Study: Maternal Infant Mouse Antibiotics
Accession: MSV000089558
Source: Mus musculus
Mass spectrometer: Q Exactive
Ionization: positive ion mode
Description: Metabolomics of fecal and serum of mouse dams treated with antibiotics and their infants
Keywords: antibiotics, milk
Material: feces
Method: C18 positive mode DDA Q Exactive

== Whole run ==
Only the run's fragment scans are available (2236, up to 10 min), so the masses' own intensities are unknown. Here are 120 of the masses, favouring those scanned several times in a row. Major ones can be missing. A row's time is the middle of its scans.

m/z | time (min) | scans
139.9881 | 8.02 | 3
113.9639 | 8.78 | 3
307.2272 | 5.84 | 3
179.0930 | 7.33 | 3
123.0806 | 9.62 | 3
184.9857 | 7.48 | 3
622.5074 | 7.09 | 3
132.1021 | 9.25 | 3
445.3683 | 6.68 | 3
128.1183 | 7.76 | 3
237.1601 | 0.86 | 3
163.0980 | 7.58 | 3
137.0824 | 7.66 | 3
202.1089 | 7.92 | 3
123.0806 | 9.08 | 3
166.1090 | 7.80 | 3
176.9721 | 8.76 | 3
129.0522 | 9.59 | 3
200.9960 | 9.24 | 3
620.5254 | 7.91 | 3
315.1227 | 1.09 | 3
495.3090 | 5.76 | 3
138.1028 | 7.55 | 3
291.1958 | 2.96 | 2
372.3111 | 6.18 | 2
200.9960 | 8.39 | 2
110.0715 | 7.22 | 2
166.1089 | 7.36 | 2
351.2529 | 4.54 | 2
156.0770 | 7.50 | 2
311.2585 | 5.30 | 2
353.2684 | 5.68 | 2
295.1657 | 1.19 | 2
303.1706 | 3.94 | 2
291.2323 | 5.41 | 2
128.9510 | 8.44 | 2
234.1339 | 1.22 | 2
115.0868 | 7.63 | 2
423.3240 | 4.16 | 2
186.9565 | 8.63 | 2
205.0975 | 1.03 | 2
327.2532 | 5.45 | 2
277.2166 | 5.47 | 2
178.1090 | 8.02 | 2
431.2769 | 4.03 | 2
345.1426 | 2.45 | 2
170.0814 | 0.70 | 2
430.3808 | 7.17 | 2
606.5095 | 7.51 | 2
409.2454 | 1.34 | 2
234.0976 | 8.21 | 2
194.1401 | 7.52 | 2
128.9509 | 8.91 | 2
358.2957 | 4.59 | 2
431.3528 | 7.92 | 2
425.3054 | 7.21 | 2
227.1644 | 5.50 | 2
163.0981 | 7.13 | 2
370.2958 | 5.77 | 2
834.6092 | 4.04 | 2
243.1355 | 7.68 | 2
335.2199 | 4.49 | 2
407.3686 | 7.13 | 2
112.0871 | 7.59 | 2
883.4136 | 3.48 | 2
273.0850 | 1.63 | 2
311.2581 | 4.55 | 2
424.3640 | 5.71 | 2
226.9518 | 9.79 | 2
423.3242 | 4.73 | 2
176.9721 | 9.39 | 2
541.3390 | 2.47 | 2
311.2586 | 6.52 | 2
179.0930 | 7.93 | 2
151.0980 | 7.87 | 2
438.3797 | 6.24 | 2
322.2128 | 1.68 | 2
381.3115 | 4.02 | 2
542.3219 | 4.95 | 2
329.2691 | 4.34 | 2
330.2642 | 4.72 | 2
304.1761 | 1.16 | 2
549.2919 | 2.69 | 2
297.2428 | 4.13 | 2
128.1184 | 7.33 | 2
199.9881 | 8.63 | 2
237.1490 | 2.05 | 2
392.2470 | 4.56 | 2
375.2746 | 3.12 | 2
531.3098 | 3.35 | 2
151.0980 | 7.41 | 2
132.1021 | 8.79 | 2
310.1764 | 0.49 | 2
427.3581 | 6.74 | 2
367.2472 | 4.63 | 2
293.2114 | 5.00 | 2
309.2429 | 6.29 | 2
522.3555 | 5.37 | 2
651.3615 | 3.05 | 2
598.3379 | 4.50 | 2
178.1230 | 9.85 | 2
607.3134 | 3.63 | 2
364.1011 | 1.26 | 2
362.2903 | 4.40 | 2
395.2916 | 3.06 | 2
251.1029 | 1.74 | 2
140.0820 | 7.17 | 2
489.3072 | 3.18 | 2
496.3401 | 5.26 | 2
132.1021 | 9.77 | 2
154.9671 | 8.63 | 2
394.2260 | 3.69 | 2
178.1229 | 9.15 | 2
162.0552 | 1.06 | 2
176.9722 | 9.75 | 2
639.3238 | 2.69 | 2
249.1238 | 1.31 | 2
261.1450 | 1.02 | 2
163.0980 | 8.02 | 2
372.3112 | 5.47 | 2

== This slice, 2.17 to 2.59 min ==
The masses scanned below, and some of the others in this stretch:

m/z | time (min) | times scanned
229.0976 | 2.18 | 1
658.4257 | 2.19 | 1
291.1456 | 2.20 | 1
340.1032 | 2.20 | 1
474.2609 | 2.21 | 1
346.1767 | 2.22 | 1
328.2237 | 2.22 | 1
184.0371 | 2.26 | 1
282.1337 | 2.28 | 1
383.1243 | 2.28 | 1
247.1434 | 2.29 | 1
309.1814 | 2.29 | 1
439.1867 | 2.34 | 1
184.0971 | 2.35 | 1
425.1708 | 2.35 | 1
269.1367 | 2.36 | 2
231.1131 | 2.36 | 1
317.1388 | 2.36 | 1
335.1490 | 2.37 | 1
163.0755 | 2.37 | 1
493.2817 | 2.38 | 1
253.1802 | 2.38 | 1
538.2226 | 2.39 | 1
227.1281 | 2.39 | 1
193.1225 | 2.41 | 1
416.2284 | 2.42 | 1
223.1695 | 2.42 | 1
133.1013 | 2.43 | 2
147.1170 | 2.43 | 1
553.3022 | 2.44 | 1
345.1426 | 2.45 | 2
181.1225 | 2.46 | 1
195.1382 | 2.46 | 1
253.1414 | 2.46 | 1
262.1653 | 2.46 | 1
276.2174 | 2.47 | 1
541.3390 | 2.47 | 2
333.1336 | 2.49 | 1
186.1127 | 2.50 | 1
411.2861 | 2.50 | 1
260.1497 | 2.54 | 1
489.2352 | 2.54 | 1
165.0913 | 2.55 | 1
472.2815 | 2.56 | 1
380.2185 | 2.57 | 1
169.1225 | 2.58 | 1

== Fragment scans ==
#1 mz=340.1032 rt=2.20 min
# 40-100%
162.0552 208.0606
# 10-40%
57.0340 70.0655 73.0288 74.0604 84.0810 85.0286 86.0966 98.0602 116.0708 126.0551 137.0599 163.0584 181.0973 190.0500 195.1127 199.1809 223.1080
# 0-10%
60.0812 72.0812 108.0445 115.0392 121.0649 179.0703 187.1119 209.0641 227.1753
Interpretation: Likely formula C15H17NO8 ([M+H]+, ion C15H18NO8+). Estimated probability 0.99.
Peaks:
- 57.0340: C3H5O+
- 60.0812: C3H10N+
- 70.0655: C4H8N+
- 72.0812: C4H10N+
- 73.0288: C3H5O2+
- 74.0604: C3H8NO+
- 84.0810: C5H10N+
- 85.0286: C4H5O2+
- 86.0966: C5H12N+
- 98.0602: C5H8NO+
- 108.0445: C6H6NO+
- 115.0392: C5H7O3+
- 116.0708: C5H10NO2+
- 121.0649: C8H9O+
- 126.0551: C6H8NO2+
- 137.0599: C8H9O2+
- 162.0552: C9H8NO2+ (C6H10O6 lost)
- 179.0703: C10H11O3+ (C5H7NO5 lost)
- 187.1119: C13H15O+ (C2H3NO7 lost)
- 190.0500: C10H8NO3+ (C5H10O5 lost)
- 208.0606: C10H10NO4+ (C5H8O4 lost)

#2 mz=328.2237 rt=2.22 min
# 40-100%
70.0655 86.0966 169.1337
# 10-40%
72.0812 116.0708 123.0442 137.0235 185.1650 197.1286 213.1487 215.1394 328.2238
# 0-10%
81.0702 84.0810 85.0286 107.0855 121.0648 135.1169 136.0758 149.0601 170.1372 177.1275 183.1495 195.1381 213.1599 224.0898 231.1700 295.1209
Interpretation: Likely formula C16H29N3O4 ([M+H]+, ion C16H30N3O4+). Estimated probability 0.97.
Peaks:
- 70.0655: C4H8N+
- 72.0812: C4H10N+
- 81.0702: C6H9+
- 84.0810: C5H10N+
- 85.0286: C4H5O2+
- 86.0966: C5H12N+
- 107.0855: C8H11+
- 116.0708: C5H10NO2+
- 121.0648: C8H9O+
- 123.0442: C7H7O2+
- 136.0758: C8H10NO+ (C8H20N2O3 lost)
- 137.0235: C7H5O3+
- 149.0601: C9H9O2+
- 169.1337: C9H17N2O+ (C7H13NO3 lost)
- 177.1275: C12H17O+ (C4H13N3O3 lost)
- 183.1495: C10H19N2O+ (C6H11NO3 lost)
- 185.1650: C10H21N2O+ (C6H9NO3 lost)
- 195.1381: C12H19O2+ (C4H11N3O2 lost)
- 197.1286: C10H17N2O2+ (C6H13NO2 lost)
- 213.1487: C12H21O3+ (C4H9N3O lost)
- 213.1599: C11H21N2O2+ (C5H9NO2 lost)
- 215.1394: C10H19N2O3+ (C6H11NO lost)
- 231.1700: C11H23N2O3+ (C5H7NO lost)
- 328.2238: C16H30N3O4+ (precursor)

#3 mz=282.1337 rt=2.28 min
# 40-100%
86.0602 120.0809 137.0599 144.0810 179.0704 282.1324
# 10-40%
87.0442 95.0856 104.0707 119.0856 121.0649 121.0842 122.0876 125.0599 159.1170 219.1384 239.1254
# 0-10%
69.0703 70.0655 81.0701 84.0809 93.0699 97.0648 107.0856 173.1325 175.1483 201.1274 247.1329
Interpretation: Likely formula C14H19NO5 ([M+H]+, ion C14H20NO5+). Estimated probability 0.98.
Candidates for C14H19NO5 [M+H]+, with the chance of each:
- COc1cc(CCC(=O)NCCCC(=O)O)ccc1O: 0.44
- not listed: 0.56
Peaks:
- 69.0703: C5H9+
- 70.0655: C4H8N+
- 81.0701: C6H9+
- 84.0809: C5H10N+ (C9H10O5 lost)
- 86.0602: C4H8NO+ (C10H12O4 lost)
- 87.0442: C4H7O2+ (C10H13NO3 lost)
- 93.0699: C7H9+ (C7H11NO5 lost)
- 95.0856: C7H11+ (C7H9NO5 lost)
- 97.0648: C6H9O+ (C8H11NO4 lost)
- 104.0707: C4H10NO2+ (C10H10O3 lost)
- 107.0856: C8H11+ (C6H9NO5 lost)
- 119.0856: C9H11+ (C5H9NO5 lost)
- 120.0809: C8H10N+ (C6H10O5 lost)
- 121.0649: C8H9O+ (C6H11NO4 lost)
- 125.0599: C7H9O2+ (C7H11NO3 lost)
- 137.0599: C8H9O2+ (C6H11NO3 lost)
- 144.0810: C10H10N+ (C4H10O5 lost)
- 159.1170: C12H15+ (C2H5NO5 lost)
- 173.1325: C13H17+ (CH3NO5 lost)
- 175.1483: C13H19+ (CHNO5 lost)
- 179.0704: C10H11O3+ (C4H9NO2 lost)
- 282.1324: C14H20NO5+ (precursor)

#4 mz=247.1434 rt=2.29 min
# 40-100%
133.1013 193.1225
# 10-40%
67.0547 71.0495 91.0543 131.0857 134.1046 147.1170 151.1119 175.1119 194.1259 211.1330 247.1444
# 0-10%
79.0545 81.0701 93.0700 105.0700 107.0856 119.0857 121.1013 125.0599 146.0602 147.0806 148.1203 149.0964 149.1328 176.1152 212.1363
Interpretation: Low-mass fragments fit 151.1119 C10H15O+, 149.1328 C11H17+, 149.0964 C10H13O+, 147.1170 C11H15+, 131.0857 C10H11+, 119.0857 C9H11+, 107.0856 C8H11+, 105.0700 C8H9+, 93.0700 C7H9+, 91.0543 C7H7+, 81.0701 C6H9+, 79.0545 C6H7+, 71.0495 C4H7O+, 67.0547 C5H7+. Possible markers: 91.0543 (benzyl or tropylium).

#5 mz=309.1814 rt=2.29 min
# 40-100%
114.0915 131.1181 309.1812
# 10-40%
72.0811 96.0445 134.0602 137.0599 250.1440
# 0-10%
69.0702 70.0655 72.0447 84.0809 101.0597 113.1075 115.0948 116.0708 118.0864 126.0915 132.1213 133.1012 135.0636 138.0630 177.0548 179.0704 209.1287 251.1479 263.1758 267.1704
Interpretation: Likely formula C16H24N2O4 ([M+H]+, ion C16H25N2O4+). Estimated probability 0.98. Likely class: Phenols.
Candidates for C16H24N2O4 [M+H]+, with the chance of each:
- COc1cc(CCC(=O)NCCCCNC(C)=O)ccc1O (in silico): 0.22
- not listed: 0.78
Peaks:
- 72.0811: C4H10N+
- 96.0445: C5H6NO+
- 114.0915: C6H12NO+ (C10H13NO3 lost)
- 118.0864: C5H12NO2+ (C11H13NO2 lost)
- 131.1181: C6H15N2O+ (C10H10O3 lost)
- 134.0602: C8H8NO+ (C8H17NO3 lost)
- 137.0599: C8H9O2+ (C8H16N2O2 lost)
- 177.0548: C10H9O3+ (C6H16N2O lost)
- 250.1440: C14H20NO3+ (C2H5NO lost)
- 267.1704: C14H23N2O3+ (C2H2O lost)
- 309.1812: C16H25N2O4+ (precursor)

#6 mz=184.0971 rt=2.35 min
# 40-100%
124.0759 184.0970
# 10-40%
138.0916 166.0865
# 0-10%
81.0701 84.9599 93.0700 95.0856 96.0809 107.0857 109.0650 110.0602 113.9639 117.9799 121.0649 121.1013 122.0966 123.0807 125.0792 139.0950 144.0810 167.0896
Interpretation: Likely formula C9H13NO3 ([M+H]+, ion C9H14NO3+). Estimated probability 0.90.
Candidates for C9H13NO3 [M+H]+, with the chance of each:
- CC1(C)OC(=O)C2C(=O)NCCC21: 0.07
- O=C(O)CC12CCCN1C(=O)CC2 (in silico): 0.04
- not listed: 0.89
Peaks:
- 110.0602: C6H8NO+ (C3H6O2 lost)
- 124.0759: C7H10NO+ (C2H4O2 lost)
- 138.0916: C8H12NO+ (CH2O2 lost)
- 166.0865: C9H12NO2+ (H2O lost)
- 184.0970: C9H14NO3+ (precursor)

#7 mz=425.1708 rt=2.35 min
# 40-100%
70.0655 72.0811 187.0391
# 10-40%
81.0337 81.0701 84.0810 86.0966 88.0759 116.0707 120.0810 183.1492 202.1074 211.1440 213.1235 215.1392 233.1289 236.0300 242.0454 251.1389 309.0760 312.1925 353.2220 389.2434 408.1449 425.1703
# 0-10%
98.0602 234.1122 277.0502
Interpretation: Formula candidates: C23H25N2O6+, score 0.76; C15H29N4O8S+, score 0.16. Top candidate: [M+H]+ of C23H24N2O6. Under C23H25N2O6+: assigned product ions: 408.1449 C23H22NO6+, 309.0760 C18H13O5+, 277.0502 C17H9O4+, 251.1389 C13H19N2O3+, 242.0454 C13H8NO4+, 234.1122 C13H16NO3+, 233.1289 C13H17N2O2+, 213.1235 C10H17N2O3+, 211.1440 C11H19N2O2+, 202.1074 C9H16NO4+, 187.0391 C11H7O3+, 120.0810 C8H10N+, 116.0707 C5H10NO2+, 98.0602 C5H8NO+, 88.0759 C4H10NO+, 86.0966 C5H12N+, 84.0810 C5H10N+, 81.0701 C6H9+, 81.0337 C5H5O+, 72.0811 C4H10N+, 70.0655 C4H8N+. Neutral losses: NH3 to 408.1449.

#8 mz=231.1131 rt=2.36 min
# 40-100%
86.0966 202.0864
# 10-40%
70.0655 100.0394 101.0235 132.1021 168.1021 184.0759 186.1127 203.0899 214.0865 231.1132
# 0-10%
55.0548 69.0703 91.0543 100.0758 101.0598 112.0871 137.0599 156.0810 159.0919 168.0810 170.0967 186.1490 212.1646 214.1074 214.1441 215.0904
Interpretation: Likely formula C13H14N2O2 ([M+H]+, ion C13H15N2O2+). Estimated probability 0.90.
Candidates for C13H14N2O2 [M+H]+, with the chance of each:
- 2-{1H,2H,3H,4H,9H-pyrido[3,4-b]indol-1-yl}acetic acid, O=C(O)CC1NCCc2c1[nH]c1ccccc21: 0.17
- CC1(C(=O)O)NCCc2c1[nH]c1ccccc21: 0.11
- CC1NCC(C(=O)O)c2c1[nH]c1ccccc21: 0.06
- not listed: 0.66
Peaks:
- 69.0703: C5H9+ (C8H6N2O2 lost)
- 70.0655: C4H8N+ (C9H7NO2 lost)
- 91.0543: C7H7+ (C6H8N2O2 lost)
- 100.0394: C4H6NO2+ (C9H9N lost)
- 100.0758: C5H10NO+ (C8H5NO lost)
- 101.0598: C5H9O2+ (C8H6N2 lost)
- 137.0599: C8H9O2+ (C5H6N2 lost)
- 156.0810: C11H10N+ (C2H5NO2 lost)
- 159.0919: C10H11N2+ (C3H4O2 lost)
- 168.0810: C12H10N+ (CH5NO2 lost)
- 170.0967: C12H12N+ (CH3NO2 lost)
- 184.0759: C12H10NO+ (CH5NO lost)
- 202.0864: C12H12NO2+ (CH3N lost)
- 214.0865: C13H12NO2+ (NH3 lost)
- 231.1132: C13H15N2O2+ (precursor)

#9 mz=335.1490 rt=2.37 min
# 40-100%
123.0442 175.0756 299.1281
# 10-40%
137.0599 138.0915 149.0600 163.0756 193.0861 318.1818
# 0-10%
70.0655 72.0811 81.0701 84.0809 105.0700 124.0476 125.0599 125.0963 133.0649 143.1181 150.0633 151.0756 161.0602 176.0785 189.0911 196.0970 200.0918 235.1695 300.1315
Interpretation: Likely formula C18H22O6 ([M+H]+, ion C18H23O6+). Estimated probability 0.93.
Peaks:
- 81.0701: C6H9+
- 105.0700: C8H9+
- 123.0442: C7H7O2+
- 125.0599: C7H9O2+
- 125.0963: C8H13O+
- 133.0649: C9H9O+
- 137.0599: C8H9O2+ (C10H14O4 lost)
- 149.0600: C9H9O2+ (C9H14O4 lost)
- 151.0756: C9H11O2+ (C9H12O4 lost)
- 161.0602: C10H9O2+ (C8H14O4 lost)
- 163.0756: C10H11O2+ (C8H12O4 lost)
- 175.0756: C11H11O2+ (C7H12O4 lost)
- 189.0911: C12H13O2+ (C6H10O4 lost)
- 193.0861: C11H13O3+ (C7H10O3 lost)
- 235.1695: C15H23O2+ (C3O4 lost)
- 299.1281: C18H19O4+ (2 H2O lost)

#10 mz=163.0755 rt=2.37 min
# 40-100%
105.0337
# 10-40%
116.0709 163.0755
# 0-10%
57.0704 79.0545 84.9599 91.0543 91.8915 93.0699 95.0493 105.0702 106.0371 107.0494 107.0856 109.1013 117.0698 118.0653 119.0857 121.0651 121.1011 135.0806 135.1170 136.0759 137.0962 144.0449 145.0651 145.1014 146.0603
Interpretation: The ion is C10H11O2+. Estimated probability 1.00.
Candidates for C10H10O2 [M+H]+, with the chance of each:
- Allyl benzoate, C=CCOC(=O)c1ccccc1: 0.38
- Benzoylacetone, CC(=O)CC(=O)c1ccccc1: 0.10
- cyclopropyl benzoate, O=C(OC1CC1)c1ccccc1: 0.06
- not listed: 0.46
Peaks:
- 79.0545: C6H7+ (C4H4O2 lost)
- 91.0543: C7H7+ (C3H4O2 lost)
- 93.0699: C7H9+ (C3H2O2 lost)
- 95.0493: C6H7O+ (C4H4O lost)
- 105.0337: C7H5O+ (C3H6O lost)
- 107.0856: C8H11+ (C2O2 lost)
- 117.0698: C9H9+ (CH2O2 lost)
- 119.0857: C9H11+ (CO2 lost)
- 163.0755: C10H11O2+ (precursor)

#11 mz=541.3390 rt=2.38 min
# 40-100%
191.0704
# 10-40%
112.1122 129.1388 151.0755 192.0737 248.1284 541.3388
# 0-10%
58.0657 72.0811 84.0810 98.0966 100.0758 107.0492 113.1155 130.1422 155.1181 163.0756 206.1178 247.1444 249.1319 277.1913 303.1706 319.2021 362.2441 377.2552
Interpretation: Likely formula C30H44N4O5 ([M+H]+, ion C30H45N4O5+). Estimated probability 0.90.
Peaks:
- 84.0810: C5H10N+
- 98.0966: C6H12N+
- 112.1122: C7H14N+
- 129.1388: C7H17N2+
- 151.0755: C9H11O2+
- 155.1181: C8H15N2O+
- 191.0704: C11H11O3+
- 206.1178: C12H16NO2+
- 247.1444: C14H19N2O2+
- 248.1284: C14H18NO3+
- 362.2441: C20H32N3O3+ (C10H13NO2 lost)
- 377.2552: C20H33N4O3+ (C10H12O2 lost)
- 541.3388: C30H45N4O5+ (precursor)

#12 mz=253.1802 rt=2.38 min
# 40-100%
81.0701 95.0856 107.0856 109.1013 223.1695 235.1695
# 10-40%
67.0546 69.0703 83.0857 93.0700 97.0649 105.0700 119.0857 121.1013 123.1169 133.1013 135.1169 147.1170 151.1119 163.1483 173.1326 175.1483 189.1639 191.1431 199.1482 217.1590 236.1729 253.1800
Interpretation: Likely formula C15H24O3 ([M+H]+, ion C15H25O3+). Estimated probability 0.88.
Peaks:
- 67.0546: C5H7+ (C10H18O3 lost)
- 69.0703: C5H9+ (C10H16O3 lost)
- 81.0701: C6H9+ (C9H16O3 lost)
- 83.0857: C6H11+ (C9H14O3 lost)
- 93.0700: C7H9+ (C8H16O3 lost)
- 95.0856: C7H11+ (C8H14O3 lost)
- 97.0649: C6H9O+ (C9H16O2 lost)
- 105.0700: C8H9+ (C7H16O3 lost)
- 107.0856: C8H11+ (C7H14O3 lost)
- 109.1013: C8H13+ (C7H12O3 lost)
- 119.0857: C9H11+ (C6H14O3 lost)
- 123.1169: C9H15+ (C6H10O3 lost)
- 147.1170: C11H15+ (C4H10O3 lost)
- 151.1119: C10H15O+ (C5H10O2 lost)
- 163.1483: C12H19+ (C3H6O3 lost)
- 173.1326: C13H17+
- 175.1483: C13H19+ (C2H6O3 lost)
- 189.1639: C14H21+ (CH2O2 + H2O lost)
- 191.1431: C13H19O+ (C2H6O2 lost)
- 199.1482: C15H19+ (3 H2O lost)
- 217.1590: C15H21O+ (2 H2O lost)
- 223.1695: C14H23O2+ (CH2O lost)
- 235.1695: C15H23O2+ (H2O lost)
- 253.1800: C15H25O3+ (precursor)

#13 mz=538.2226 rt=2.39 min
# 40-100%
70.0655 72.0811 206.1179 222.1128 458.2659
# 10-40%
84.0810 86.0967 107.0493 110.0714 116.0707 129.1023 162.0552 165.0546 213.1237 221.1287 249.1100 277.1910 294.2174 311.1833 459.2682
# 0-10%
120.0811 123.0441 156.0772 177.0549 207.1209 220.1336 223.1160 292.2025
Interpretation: Likely formula C25H35N3O8S ([M+H]+, ion C25H36N3O8S+). Estimated probability 0.90.
Peaks:
- 70.0655: C4H8N+
- 72.0811: C4H10N+
- 84.0810: C5H10N+
- 86.0967: C5H12N+
- 107.0493: C7H7O+
- 110.0714: C5H8N3+
- 116.0707: C5H10NO2+
- 120.0811: C8H10N+
- 123.0441: C7H7O2+
- 129.1023: C6H13N2O+
- 156.0772: C6H10N3O2+
- 162.0552: C9H8NO2+
- 165.0546: C9H9O3+
- 177.0549: C10H9O3+
- 206.1179: C12H16NO2+
- 213.1237: C10H17N2O3+
- 220.1336: C13H18NO2+
- 221.1287: C12H17N2O2+
- 222.1128: C12H16NO3+
- 277.1910: C16H25N2O2+
- 292.2025: C16H26N3O2+
- 294.2174: C16H28N3O2+
- 311.1833: C21H27S+
- 458.2659: C25H36N3O5+ (SO3 lost)

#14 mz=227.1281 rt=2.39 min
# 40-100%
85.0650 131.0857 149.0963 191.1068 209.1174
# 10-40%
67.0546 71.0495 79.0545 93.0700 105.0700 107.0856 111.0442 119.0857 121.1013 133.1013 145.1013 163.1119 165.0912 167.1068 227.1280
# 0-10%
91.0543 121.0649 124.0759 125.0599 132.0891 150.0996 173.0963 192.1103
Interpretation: Formula C12H18O4, ion [M+H]+. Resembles 12-hydroxyjasmonic acid (O=C(O)CC1CCC(=O)C1CC=CCCO) but not peak for peak; possibly an isomer. (Fatty Acyls).
Peaks:
- 67.0546: C5H7+ (C7H12O4 lost)
- 71.0495: C4H7O+ (C8H12O3 lost)
- 79.0545: C6H7+ (C6H12O4 lost)
- 85.0650: C5H9O+ (C7H10O3 lost)
- 93.0700: C7H9+ (C5H10O4 lost)
- 105.0700: C8H9+ (C4H10O4 lost)
- 111.0442: C6H7O2+ (C6H12O2 lost)
- 119.0857: C9H11+ (C3H8O4 lost)
- 125.0599: C7H9O2+ (C5H10O2 lost)
- 131.0857: C10H11+
- 145.1013: C11H13+
- 149.0963: C10H13O+ (C2H6O3 lost)
- 163.1119: C11H15O+ (CH2O2 + H2O lost)
- 165.0912: C10H13O2+ (C2H6O2 lost)
- 167.1068: C10H15O2+ (C2H4O2 lost)
- 173.0963: C12H13O+ (3 H2O lost)
- 191.1068: C12H15O2+ (2 H2O lost)
- 209.1174: C12H17O3+ (H2O lost)
- 227.1280: C12H19O4+ (precursor)

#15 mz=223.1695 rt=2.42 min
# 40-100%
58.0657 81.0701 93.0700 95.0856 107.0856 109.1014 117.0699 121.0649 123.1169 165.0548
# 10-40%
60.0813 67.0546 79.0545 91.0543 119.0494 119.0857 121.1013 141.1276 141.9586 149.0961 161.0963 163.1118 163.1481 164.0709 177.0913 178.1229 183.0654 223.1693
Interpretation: The ion is C14H23O2+. Estimated probability 0.99.
Candidates for C14H22O2 [M+H]+, with the chance of each:
- 14-methyl-1-oxacyclotetradeca-3,5-dien-2-one, CC1CCCCCCCC=CC=CC(=O)O1: 0.05
- 13-ethyl-1-oxacyclotrideca-6,9-dien-2-one, CCC1CCC=CCC=CCCCC(=O)O1: 0.04
- not listed: 0.91
Peaks:
- 67.0546: C5H7+ (C9H16O2 lost)
- 79.0545: C6H7+ (C8H16O2 lost)
- 81.0701: C6H9+ (C8H14O2 lost)
- 91.0543: C7H7+ (C7H16O2 lost)
- 93.0700: C7H9+ (C7H14O2 lost)
- 95.0856: C7H11+ (C7H12O2 lost)
- 107.0856: C8H11+ (C6H12O2 lost)
- 109.1014: C8H13+ (C6H10O2 lost)
- 117.0699: C9H9+
- 119.0494: C8H7O+
- 119.0857: C9H11+ (C5H12O2 lost)
- 121.0649: C8H9O+ (C6H14O lost)
- 123.1169: C9H15+ (C5H8O2 lost)
- 141.1276: C9H17O+ (C5H6O lost)
- 149.0961: C10H13O+ (C4H10O lost)
- 161.0963: C11H13O+
- 163.1118: C11H15O+ (C3H8O lost)
- 163.1481: C12H19+ (C2H4O2 lost)
- 223.1693: C14H23O2+ (precursor)

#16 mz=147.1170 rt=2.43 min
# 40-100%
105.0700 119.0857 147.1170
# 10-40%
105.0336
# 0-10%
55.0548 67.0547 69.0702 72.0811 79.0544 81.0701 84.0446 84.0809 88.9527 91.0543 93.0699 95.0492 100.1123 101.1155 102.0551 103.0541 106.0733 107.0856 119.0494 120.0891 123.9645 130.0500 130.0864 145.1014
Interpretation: The ion is C11H15+. Possibly formed in the source. Estimated probability 0.99.
Peaks:
- 55.0548: C4H7+ (C7H8 lost)
- 69.0702: C5H9+ (C6H6 lost)
- 81.0701: C6H9+ (C5H6 lost)
- 91.0543: C7H7+ (C4H8 lost)
- 93.0699: C7H9+ (C4H6 lost)
- 105.0700: C8H9+ (C3H6 lost)
- 107.0856: C8H11+ (C3H4 lost)
- 119.0857: C9H11+ (C2H4 lost)
- 147.1170: C11H15+ (precursor)

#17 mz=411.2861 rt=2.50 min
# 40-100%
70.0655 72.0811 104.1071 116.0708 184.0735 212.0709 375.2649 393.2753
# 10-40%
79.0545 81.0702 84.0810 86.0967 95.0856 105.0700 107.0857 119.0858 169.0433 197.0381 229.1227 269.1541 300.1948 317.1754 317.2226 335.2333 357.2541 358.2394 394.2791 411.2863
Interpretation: Formula C22H38N2O5 ([M+H]+), rings plus double bonds: 5. No structure assigned.
Peaks:
- 70.0655: C4H8N+
- 72.0811: C4H10N+
- 79.0545: C6H7+
- 81.0702: C6H9+
- 84.0810: C5H10N+
- 86.0967: C5H12N+
- 95.0856: C7H11+
- 104.1071: C5H14NO+
- 105.0700: C8H9+
- 107.0857: C8H11+
- 116.0708: C5H10NO2+
- 119.0858: C9H11+
- 212.0709: C13H10NO2+
- 317.2226: C19H29N2O2+
- 335.2333: C19H31N2O3+ (C3H8O2 lost)
- 357.2541: C22H33N2O2+ (3 H2O lost)
- 375.2649: C22H35N2O3+ (2 H2O lost)
- 393.2753: C22H37N2O4+ (H2O lost)
- 411.2863: C22H39N2O5+ (precursor)

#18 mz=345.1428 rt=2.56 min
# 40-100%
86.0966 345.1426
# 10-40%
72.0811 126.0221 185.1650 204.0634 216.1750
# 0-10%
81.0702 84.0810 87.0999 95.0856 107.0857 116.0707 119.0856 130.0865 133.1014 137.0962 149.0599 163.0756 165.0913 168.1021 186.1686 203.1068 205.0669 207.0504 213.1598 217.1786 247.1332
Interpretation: The ion is C16H22N2NaO5+. Another ion of the same compound would help confirm this. Estimated probability 0.95.
Peaks:
- 72.0811: C4H10N+
- 81.0702: C6H9+
- 84.0810: C5H10N+
- 86.0966: C5H12N+
- 95.0856: C7H11+
- 107.0857: C8H11+
- 116.0707: C5H10NO2+
- 119.0856: C9H11+
- 130.0865: C6H12NO2+
- 137.0962: C9H13O+
- 149.0599: C9H9O2+ (C7H13N2NaO3 lost)
- 163.0756: C10H11O2+ (C6H11N2NaO3 lost)
- 165.0913: C10H13O2+ (C6H9N2NaO3 lost)
- 168.1021: C9H14NO2+ (C7H8NNaO3 lost)
- 203.1068: C13H15O2+ (C3H7N2NaO3 lost)
- 204.0634: C9H11NNaO3+ (C7H11NO2 lost)
- 207.0504: C8H10NNaO4+•
- 247.1332: C15H19O3+ (CH3N2NaO2 lost)
- 345.1426: C16H22N2NaO5+ (precursor)

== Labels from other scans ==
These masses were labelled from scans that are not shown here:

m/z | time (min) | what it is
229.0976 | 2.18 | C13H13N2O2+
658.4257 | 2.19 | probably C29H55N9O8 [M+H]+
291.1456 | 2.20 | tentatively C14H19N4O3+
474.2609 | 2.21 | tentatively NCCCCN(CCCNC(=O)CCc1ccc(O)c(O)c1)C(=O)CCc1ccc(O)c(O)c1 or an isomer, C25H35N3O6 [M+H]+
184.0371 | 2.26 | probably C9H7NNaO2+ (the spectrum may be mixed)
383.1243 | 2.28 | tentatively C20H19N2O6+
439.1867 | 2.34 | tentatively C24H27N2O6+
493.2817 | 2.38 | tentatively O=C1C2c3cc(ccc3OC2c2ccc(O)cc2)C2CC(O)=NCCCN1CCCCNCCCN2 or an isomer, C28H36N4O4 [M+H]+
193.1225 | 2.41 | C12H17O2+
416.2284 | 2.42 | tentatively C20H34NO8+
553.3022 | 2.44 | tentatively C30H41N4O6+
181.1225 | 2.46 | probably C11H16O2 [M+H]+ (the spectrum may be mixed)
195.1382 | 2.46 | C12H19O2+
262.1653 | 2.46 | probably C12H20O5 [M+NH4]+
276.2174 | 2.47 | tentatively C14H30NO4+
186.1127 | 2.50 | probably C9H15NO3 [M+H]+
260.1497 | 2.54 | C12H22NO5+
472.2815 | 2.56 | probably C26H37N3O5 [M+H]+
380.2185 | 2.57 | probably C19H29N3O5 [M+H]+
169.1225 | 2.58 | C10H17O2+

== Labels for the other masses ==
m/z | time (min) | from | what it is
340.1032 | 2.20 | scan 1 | probably C15H17NO8 [M+H]+
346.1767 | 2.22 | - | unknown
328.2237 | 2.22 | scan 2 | probably C16H29N3O4 [M+H]+
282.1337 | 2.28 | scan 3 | probably C14H19NO5 [M+H]+
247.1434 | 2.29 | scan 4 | unknown
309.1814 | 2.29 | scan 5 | probably C16H24N2O4 [M+H]+
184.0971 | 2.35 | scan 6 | probably C9H13NO3 [M+H]+
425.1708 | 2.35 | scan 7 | unknown
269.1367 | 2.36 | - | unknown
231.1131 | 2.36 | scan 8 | probably C13H14N2O2 [M+H]+
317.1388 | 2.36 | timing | probably [M+H-H2O]+ of the molecule that gives 335.1490 (C18H22O6)
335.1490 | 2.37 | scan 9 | probably C18H22O6 [M+H]+
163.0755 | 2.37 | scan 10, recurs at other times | C10H11O2+ (perhaps background, or a peak's tail)
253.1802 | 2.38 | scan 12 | probably C15H24O3 [M+H]+
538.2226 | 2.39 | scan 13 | probably C25H35N3O8S [M+H]+
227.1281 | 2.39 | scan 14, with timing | tentatively 12-hydroxyjasmonic acid or an isomer, C12H18O4 [M+H]+, though it may just be [M+H-H2O]+ of the molecule that gives 262.1653 (C12H20O5)
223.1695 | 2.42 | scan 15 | C14H23O2+
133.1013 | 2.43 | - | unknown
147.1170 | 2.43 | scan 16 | C11H15+
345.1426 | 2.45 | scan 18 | probably C16H22N2NaO5+
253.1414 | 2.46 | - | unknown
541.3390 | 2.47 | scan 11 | probably C30H44N4O5 [M+H]+
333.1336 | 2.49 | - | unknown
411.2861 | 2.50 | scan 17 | probably C22H38N2O5 [M+H]+
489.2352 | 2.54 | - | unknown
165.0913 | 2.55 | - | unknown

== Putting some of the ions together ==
- At 2.37 min, 2 masses probably come from one molecule, C18H22O6: 335.1490 [M+H]+ and 317.1388 [M+H-H2O]+.